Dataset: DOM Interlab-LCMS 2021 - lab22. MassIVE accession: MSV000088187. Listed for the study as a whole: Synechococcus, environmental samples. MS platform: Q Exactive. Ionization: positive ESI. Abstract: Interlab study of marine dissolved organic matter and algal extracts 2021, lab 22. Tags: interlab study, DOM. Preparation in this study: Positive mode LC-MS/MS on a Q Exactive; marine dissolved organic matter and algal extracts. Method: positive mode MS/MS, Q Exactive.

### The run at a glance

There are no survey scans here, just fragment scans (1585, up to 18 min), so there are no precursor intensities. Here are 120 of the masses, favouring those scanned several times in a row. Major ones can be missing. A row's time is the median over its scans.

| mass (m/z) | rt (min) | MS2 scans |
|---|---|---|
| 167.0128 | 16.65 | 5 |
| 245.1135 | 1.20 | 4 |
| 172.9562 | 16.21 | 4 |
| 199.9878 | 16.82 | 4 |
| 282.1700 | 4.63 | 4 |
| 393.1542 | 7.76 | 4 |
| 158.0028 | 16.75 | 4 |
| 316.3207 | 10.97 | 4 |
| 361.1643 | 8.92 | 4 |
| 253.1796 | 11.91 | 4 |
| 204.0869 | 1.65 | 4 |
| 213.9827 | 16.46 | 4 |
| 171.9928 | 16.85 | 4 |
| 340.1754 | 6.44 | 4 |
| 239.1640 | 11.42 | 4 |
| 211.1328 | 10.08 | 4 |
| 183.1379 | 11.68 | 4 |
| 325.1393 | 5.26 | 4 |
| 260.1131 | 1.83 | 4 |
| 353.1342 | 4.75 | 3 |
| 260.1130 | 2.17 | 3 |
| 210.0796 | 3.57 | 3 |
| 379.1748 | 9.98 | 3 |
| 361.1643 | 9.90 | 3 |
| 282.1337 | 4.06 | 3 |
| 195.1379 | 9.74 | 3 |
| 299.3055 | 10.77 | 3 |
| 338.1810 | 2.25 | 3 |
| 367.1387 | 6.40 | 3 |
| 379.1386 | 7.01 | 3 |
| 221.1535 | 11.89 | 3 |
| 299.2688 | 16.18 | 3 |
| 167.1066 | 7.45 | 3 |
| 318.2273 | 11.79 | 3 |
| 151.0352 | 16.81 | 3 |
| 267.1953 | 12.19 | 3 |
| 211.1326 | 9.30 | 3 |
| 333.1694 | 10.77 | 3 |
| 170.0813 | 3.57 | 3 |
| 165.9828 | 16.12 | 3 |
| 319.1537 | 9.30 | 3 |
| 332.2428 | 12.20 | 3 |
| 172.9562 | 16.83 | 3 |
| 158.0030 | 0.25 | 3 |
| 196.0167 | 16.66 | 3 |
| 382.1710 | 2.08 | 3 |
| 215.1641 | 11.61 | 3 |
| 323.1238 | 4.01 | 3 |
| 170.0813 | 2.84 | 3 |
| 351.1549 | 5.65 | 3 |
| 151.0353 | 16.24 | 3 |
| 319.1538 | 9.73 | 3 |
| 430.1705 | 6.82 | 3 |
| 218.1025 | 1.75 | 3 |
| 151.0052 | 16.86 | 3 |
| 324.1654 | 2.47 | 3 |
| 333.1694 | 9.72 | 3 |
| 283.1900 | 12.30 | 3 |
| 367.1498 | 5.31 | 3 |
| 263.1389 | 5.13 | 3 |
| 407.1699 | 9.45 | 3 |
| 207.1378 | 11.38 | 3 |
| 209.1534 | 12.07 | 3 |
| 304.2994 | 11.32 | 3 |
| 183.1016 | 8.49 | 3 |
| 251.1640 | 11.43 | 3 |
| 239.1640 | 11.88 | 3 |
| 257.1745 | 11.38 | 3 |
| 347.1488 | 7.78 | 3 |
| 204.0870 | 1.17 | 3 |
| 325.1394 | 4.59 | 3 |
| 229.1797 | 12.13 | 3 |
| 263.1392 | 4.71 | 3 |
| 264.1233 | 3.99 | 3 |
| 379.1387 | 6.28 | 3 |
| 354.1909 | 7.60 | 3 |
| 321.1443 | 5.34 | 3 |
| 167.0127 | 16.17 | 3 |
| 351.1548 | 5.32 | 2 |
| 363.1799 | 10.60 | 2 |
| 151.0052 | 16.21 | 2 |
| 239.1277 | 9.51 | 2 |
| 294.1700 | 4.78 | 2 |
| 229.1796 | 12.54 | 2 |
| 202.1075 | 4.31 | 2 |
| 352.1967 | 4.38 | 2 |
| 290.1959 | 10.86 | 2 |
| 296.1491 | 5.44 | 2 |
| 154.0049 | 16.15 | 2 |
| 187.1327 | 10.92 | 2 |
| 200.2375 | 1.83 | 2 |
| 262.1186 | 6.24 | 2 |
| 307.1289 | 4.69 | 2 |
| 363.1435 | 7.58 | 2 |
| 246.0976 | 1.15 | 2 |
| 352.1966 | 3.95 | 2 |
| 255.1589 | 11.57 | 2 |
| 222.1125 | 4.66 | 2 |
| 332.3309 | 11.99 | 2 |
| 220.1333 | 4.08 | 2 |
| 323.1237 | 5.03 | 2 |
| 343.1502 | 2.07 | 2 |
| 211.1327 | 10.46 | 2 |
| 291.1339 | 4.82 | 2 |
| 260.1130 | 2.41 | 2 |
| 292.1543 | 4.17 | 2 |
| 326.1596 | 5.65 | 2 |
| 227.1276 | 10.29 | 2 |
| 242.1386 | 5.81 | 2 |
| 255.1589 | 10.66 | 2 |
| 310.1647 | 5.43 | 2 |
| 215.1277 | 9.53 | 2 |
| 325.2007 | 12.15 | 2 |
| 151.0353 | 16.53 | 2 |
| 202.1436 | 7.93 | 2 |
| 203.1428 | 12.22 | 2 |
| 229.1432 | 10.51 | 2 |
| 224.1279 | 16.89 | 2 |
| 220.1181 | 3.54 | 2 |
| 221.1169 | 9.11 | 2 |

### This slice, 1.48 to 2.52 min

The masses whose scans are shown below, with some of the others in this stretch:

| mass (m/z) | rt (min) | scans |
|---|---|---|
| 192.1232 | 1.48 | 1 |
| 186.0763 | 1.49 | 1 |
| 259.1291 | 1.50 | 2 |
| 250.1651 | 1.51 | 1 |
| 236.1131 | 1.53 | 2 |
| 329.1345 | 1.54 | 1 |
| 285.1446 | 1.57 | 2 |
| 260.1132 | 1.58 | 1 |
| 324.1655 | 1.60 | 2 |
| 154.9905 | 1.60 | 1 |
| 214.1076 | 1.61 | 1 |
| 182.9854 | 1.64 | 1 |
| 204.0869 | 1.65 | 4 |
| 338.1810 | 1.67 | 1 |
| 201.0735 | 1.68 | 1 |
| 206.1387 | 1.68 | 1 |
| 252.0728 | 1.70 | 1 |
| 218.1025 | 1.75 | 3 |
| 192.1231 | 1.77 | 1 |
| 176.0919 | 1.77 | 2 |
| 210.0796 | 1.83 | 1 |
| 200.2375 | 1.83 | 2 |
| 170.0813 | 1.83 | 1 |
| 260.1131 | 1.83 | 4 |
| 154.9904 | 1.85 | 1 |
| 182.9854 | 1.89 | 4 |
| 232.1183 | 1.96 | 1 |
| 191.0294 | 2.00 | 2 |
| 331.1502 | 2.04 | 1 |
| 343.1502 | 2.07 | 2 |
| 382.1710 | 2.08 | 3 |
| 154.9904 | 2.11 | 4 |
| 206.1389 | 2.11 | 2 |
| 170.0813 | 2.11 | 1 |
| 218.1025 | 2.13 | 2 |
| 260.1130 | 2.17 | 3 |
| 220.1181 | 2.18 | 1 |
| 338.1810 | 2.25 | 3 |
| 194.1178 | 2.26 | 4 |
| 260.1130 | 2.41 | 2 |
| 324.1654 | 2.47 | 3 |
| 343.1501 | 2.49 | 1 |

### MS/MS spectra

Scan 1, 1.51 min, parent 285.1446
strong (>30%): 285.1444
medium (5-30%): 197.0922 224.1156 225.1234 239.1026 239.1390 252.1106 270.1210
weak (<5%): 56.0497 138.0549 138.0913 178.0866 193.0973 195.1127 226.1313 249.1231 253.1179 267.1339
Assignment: Likely Palythene, CC=CNC1=C(OC)C(=NCC(=O)O)CC(O)(CO)C1 (C13H20N2O5, [M+H]+). (p = 0.76). Likely class: Carboxylic acids and derivatives.
Assigned peaks: 56.0497 = C3H6N+; 138.0549 = C7H8NO2+ (C6H13NO3 lost); 138.0913 = C8H12NO+ (C5H9NO4 lost); 178.0866 = C10H12NO2+ (C3H9NO3 lost); 195.1127 = C10H15N2O2+ (C3H6O3 lost); 197.0922 = C9H13N2O3+ (C4H8O2 lost); 224.1156 = C11H16N2O3+•; 225.1234 = C11H17N2O3+ (C2H4O2 lost); 226.1313 = C11H18N2O3+•; 239.1026 = C11H15N2O4+ (C2H6O lost); 239.1390 = C12H19N2O3+ (CH2O2 lost); 249.1231 = C13H17N2O3+ (2 H2O lost); 252.1106 = C12H16N2O4+•; 253.1179 = C12H17N2O4+ (CH4O lost); 267.1339 = C13H19N2O4+ (H2O lost); 270.1210 = C12H18N2O5+•; 285.1444 = C13H21N2O5+ precursor
Possible structures for C13H20N2O5 [M+H]+ (probability): Palythene, CC=CNC1=C(OC)C(=NCC(=O)O)CC(O)(CO)C1 (0.76); none of these (0.24)

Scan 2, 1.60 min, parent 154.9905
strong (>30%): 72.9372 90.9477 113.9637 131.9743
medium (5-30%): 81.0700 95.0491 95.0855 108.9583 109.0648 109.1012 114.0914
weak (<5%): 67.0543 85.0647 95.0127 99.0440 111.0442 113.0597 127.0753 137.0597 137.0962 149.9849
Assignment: Reads as inorganic or metal-containing ion. (p = 0.80)

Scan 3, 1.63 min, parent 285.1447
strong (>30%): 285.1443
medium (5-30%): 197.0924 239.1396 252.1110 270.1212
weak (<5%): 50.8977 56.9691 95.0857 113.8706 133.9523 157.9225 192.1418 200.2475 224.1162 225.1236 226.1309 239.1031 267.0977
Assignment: Likely Palythene, CC=CNC1=C(OC)C(=NCC(=O)O)CC(O)(CO)C1 (C13H20N2O5, [M+H]+). (p = 0.72). Likely class: Carboxylic acids and derivatives.
Assigned peaks: 95.0857 = C7H11+ (C6H10N2O5 lost); 197.0924 = C9H13N2O3+ (C4H8O2 lost); 224.1162 = C11H16N2O3+•; 225.1236 = C11H17N2O3+ (C2H4O2 lost); 226.1309 = C11H18N2O3+•; 239.1031 = C11H15N2O4+ (C2H6O lost); 239.1396 = C12H19N2O3+ (CH2O2 lost); 252.1110 = C12H16N2O4+•; 270.1212 = C12H18N2O5+•; 285.1443 = C13H21N2O5+ precursor
Possible structures for C13H20N2O5 [M+H]+ (probability): Palythene, CC=CNC1=C(OC)C(=NCC(=O)O)CC(O)(CO)C1 (0.72); none of these (0.28)

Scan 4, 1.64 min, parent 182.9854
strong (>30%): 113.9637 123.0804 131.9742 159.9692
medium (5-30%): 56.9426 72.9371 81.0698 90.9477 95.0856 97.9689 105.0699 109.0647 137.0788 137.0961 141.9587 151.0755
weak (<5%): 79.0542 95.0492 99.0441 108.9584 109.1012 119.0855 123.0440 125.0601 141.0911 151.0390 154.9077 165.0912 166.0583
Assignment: Reads as inorganic or metal-containing ion. A better scan would help confirm this. (p = 0.78)

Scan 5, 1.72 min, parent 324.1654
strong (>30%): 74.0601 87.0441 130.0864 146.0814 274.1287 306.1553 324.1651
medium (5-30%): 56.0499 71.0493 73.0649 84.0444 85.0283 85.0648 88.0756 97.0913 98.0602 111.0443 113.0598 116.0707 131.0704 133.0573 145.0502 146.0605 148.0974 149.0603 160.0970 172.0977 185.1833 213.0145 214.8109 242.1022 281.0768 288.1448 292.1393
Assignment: Ion formula probably C13H26NO8+. A better scan would help confirm this. (p = 0.83).
Assigned peaks: 56.0499 = C3H6N+; 71.0493 = C4H7O+; 73.0649 = C4H9O+; 74.0601 = C3H8NO+; 84.0444 = C4H6NO+; 85.0283 = C4H5O2+; 85.0648 = C5H9O+; 87.0441 = C4H7O2+; 88.0756 = C4H10NO+; 98.0602 = C5H8NO+; 111.0443 = C6H7O2+; 113.0598 = C6H9O2+; 116.0707 = C5H10NO2+; 130.0864 = C6H12NO2+ (C7H14O6 lost); 131.0704 = C6H11O3+ (C7H15NO5 lost); 145.0502 = C6H9O4+ (C7H17NO4 lost); 146.0605 = C9H8NO+; 146.0814 = C6H12NO3+ (C7H14O5 lost); 148.0974 = C6H14NO3+ (C7H12O5 lost); 149.0603 = C9H9O2+; 160.0970 = C7H14NO3+ (C6H12O5 lost); 172.0977 = C8H14NO3+ (C5H12O5 lost); 242.1022 = C11H16NO5+; 274.1287 = C12H20NO6+; 288.1448 = C13H22NO6+ (2 H2O lost); 292.1393 = C12H22NO7+ (CH4O lost); 306.1553 = C13H24NO7+ (H2O lost); 324.1651 = C13H26NO8+ precursor

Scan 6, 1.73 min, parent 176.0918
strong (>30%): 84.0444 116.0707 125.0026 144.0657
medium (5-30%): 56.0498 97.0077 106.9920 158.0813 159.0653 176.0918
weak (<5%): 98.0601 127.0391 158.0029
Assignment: Tentatively dimethyl 2-aminopentanedioate, COC(=O)CCC(N)C(=O)OC (C7H13NO4, [M+H]+). (p = 0.68). Likely class: Carboxylic acids and derivatives.
Assigned peaks: 56.0498 = C3H6N+ (C4H8O4 lost); 84.0444 = C4H6NO+ (C3H8O3 lost); 116.0707 = C5H10NO2+ (C2H4O2 lost); 144.0657 = C6H10NO3+ (CH4O lost); 158.0813 = C7H12NO3+ (H2O lost); 159.0653 = C7H11O4+ (NH3 lost); 176.0918 = C7H14NO4+ precursor
Possible structures for C7H13NO4 [M+H]+ (probability): dimethyl 2-aminopentanedioate, COC(=O)CCC(N)C(=O)OC (0.68); none of these (0.32)

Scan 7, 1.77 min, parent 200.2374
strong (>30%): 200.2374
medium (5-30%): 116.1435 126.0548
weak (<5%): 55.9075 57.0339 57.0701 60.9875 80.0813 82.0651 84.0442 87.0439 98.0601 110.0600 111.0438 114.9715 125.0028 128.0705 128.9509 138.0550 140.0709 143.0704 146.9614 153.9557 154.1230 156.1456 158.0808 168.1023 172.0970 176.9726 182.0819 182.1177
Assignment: Ion formula probably C13H30N+.

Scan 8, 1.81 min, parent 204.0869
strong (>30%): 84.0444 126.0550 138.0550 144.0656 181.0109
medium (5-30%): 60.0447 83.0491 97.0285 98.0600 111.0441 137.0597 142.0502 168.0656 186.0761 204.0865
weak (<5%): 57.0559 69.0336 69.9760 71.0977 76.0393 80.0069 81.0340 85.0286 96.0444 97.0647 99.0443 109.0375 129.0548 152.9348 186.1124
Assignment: Likely N-acetylglucosamine, CC(=O)NC1C(O)OC(CO)C(O)C1O or a close isomer (C8H15NO6, [M+H-H2O]+). (p = 0.76). Likely class: Organooxygen compounds.
Assigned peaks: 60.0447 = C2H6NO+ (C6H8O4 lost); 69.0336 = C4H5O+ (C4H9NO4 lost); 76.0393 = C2H6NO2+ (C6H8O3 lost); 83.0491 = C5H7O+ (C3H7NO4 lost); 84.0444 = C4H6NO+ (C4H8O4 lost); 96.0444 = C5H6NO+ (C3H8O4 lost); 97.0285 = C5H5O2+ (C3H9NO3 lost); 97.0647 = C6H9O+ (C2H5NO4 lost); 98.0600 = C5H8NO+ (C3H6O4 lost); 111.0441 = C6H7O2+ (C2H7NO3 lost); 126.0550 = C6H8NO2+ (C2H6O3 lost); 129.0548 = C6H9O3+ (C2H5NO2 lost); 138.0550 = C7H8NO2+; 142.0502 = C6H8NO3+ (C2H6O2 lost); 144.0656 = C6H10NO3+ (C2H4O2 lost); 168.0656 = C8H10NO3+ (2 H2O lost); 186.0761 = C8H12NO4+ (H2O lost); 204.0865 = C8H14NO5+ precursor
Possible structures for C8H15NO6 [M+H-H2O]+ (probability): N-acetylglucosamine, CC(=O)NC1C(O)OC(CO)C(O)C1O (0.44); N-Acetyl-D-Mannosamine, CC(=O)NC(C=O)C(O)C(O)C(O)CO (0.05); none of these (0.51)

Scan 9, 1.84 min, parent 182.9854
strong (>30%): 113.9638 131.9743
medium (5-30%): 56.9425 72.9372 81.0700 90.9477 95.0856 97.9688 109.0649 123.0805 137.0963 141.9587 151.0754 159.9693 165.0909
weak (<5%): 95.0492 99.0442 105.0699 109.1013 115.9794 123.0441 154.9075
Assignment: Reads as inorganic or metal-containing ion. A better scan would help confirm this. (p = 0.78)

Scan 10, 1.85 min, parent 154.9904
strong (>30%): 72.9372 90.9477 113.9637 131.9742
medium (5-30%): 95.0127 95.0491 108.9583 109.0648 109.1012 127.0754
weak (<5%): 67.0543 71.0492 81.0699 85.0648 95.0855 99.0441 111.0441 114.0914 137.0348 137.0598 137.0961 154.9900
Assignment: Reads as inorganic or metal-containing ion. (p = 0.80)

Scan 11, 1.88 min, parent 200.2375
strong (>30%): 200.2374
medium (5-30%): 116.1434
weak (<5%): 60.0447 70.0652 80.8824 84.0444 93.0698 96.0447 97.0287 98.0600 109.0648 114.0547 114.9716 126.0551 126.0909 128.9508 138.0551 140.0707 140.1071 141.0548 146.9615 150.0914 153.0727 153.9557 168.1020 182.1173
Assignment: Ion formula probably C13H30N+.

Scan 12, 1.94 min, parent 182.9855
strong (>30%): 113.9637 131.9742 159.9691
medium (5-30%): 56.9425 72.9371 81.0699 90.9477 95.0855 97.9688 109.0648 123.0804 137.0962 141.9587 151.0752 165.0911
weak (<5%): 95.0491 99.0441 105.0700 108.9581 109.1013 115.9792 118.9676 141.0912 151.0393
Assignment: Reads as inorganic or metal-containing ion. A better scan would help confirm this. (p = 0.78)

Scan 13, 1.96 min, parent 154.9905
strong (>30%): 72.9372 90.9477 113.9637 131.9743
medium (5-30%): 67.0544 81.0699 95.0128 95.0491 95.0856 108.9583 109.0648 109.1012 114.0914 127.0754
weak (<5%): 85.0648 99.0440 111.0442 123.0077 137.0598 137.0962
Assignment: Reads as inorganic or metal-containing ion. (p = 0.80)

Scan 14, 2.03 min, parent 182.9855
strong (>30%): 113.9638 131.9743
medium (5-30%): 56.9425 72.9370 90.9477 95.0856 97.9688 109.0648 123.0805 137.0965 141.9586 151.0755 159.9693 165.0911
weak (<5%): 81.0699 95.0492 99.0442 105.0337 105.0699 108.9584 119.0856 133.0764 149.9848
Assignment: Reads as inorganic or metal-containing ion. A better scan would help confirm this. (p = 0.78)

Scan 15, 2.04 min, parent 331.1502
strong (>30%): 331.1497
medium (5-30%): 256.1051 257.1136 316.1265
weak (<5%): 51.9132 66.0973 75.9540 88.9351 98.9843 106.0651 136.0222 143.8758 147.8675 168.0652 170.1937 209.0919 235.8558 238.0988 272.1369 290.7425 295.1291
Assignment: Ion C14H23N2O7+, likely [M+H]+ of C14H22N2O7; structure open. (p = 0.91). Likely class: Carboxylic acids and derivatives. A better scan would help confirm this.
Assigned peaks: 106.0651 = C7H8N+; 168.0652 = C8H10NO3+ (C6H13NO4 lost); 209.0919 = C10H13N2O3+ (C4H10O4 lost); 256.1051 = C11H16N2O5+•; 257.1136 = C11H17N2O5+ (C3H6O2 lost); 272.1369 = C12H20N2O5+•; 295.1291 = C14H19N2O5+ (2 H2O lost); 316.1265 = C13H20N2O7+•; 331.1497 = C14H23N2O7+ precursor

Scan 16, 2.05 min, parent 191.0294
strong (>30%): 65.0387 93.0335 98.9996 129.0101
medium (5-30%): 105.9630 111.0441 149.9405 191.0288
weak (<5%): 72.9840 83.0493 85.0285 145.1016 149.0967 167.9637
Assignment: Low-mass fragments fit 65.0387 C5H5+. No confident formula. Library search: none.

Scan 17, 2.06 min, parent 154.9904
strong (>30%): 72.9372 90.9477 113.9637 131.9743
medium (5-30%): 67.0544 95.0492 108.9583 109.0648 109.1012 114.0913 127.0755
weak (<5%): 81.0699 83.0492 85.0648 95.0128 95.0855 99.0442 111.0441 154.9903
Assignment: Reads as inorganic or metal-containing ion. (p = 0.80)

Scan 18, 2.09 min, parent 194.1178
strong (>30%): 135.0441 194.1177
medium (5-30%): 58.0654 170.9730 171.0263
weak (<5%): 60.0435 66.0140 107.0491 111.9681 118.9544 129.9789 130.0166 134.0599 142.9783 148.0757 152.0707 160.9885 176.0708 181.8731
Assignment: Ion formula probably C11H16NO2+. This spectrum alone may not be enough to confirm it. (p = 0.82).
Assigned peaks: 58.0654 = C3H8N+ (C8H8O2 lost); 135.0441 = C8H7O2+ (C3H9N lost); 194.1177 = C11H16NO2+ precursor
Possible structures for C11H16NO2 [M]+ (probability): (4-carboxyphenyl)methyl-trimethylazanium, C[N+](C)(C)Cc1ccc(C(=O)O)cc1 (0.41); (3-carboxyphenyl)methyl-trimethylazanium, C[N+](C)(C)Cc1cccc(C(=O)O)c1 (0.04); none of these (0.55)

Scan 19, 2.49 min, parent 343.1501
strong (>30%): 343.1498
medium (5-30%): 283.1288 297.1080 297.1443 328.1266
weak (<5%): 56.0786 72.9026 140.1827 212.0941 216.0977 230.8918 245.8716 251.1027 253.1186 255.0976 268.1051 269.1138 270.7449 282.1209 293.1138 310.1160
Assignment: Ion formula probably C15H23N2O7+. (p = 0.87).
Assigned peaks: 212.0941 = C13H12N2O+•; 251.1027 = C12H15N2O4+ (C3H8O3 lost); 253.1186 = C12H17N2O4+ (C3H6O3 lost); 255.0976 = C11H15N2O5+ (C4H8O2 lost); 268.1051 = C12H16N2O5+•; 269.1138 = C12H17N2O5+ (C3H6O2 lost); 282.1209 = C13H18N2O5+•; 283.1288 = C13H19N2O5+ (C2H4O2 lost); 293.1138 = C14H17N2O5+; 297.1080 = C13H17N2O6+ (C2H6O lost); 297.1443 = C14H21N2O5+ (CH2O2 lost); 310.1160 = C14H18N2O6+•; 328.1266 = C14H20N2O7+•; 343.1498 = C15H23N2O7+ precursor

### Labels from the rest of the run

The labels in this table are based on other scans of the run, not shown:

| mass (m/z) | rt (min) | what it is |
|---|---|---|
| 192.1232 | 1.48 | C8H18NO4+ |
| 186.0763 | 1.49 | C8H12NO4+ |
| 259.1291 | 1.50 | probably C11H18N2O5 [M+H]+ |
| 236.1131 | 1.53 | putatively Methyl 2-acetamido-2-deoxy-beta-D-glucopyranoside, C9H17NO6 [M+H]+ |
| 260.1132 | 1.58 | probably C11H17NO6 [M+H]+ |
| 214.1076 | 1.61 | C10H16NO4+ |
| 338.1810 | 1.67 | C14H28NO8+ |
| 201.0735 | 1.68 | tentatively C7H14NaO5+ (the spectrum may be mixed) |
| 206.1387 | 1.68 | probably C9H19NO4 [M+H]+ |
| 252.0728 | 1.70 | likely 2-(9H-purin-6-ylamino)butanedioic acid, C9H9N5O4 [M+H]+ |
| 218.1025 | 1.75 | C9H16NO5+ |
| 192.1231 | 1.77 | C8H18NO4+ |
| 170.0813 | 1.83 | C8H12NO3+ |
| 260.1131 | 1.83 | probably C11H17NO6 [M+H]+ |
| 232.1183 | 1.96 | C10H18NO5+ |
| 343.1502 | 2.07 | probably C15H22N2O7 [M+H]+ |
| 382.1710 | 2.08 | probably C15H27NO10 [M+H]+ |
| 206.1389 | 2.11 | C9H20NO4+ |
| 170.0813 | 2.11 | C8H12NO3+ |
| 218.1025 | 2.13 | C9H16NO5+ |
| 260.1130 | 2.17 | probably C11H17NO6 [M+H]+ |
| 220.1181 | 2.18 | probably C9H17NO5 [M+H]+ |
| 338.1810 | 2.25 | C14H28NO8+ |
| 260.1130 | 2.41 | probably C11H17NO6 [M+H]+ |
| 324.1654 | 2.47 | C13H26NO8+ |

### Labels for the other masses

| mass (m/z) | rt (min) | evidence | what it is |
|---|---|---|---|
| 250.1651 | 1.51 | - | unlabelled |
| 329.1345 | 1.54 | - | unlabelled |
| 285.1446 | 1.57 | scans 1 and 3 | likely Palythene, C13H20N2O5 [M+H]+ |
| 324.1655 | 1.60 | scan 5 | tentatively C13H26NO8+ |
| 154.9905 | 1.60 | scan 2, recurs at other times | probably an inorganic or metal-containing ion (perhaps background, or a peak's tail) |
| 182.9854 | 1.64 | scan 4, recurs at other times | probably an inorganic or metal-containing ion (perhaps background, or a peak's tail) |
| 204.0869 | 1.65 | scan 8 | likely N-acetylglucosamine or an isomer, C8H15NO6 [M+H-H2O]+ |
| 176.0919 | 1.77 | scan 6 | tentatively dimethyl 2-aminopentanedioate, C7H13NO4 [M+H]+ |
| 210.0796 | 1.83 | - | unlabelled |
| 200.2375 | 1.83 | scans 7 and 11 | tentatively C13H30N+ |
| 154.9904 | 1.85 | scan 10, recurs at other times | probably an inorganic or metal-containing ion (perhaps background, or a peak's tail) |
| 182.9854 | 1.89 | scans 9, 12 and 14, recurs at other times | probably an inorganic or metal-containing ion (perhaps background, or a peak's tail) |
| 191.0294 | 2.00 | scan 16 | unlabelled |
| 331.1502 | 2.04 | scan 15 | probably C14H22N2O7 [M+H]+ |
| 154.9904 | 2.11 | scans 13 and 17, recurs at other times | probably an inorganic or metal-containing ion (perhaps background, or a peak's tail) |
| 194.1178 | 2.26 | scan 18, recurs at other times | tentatively C11H16NO2+ (perhaps background, or a peak's tail) |
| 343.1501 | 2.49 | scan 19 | tentatively C15H23N2O7+ |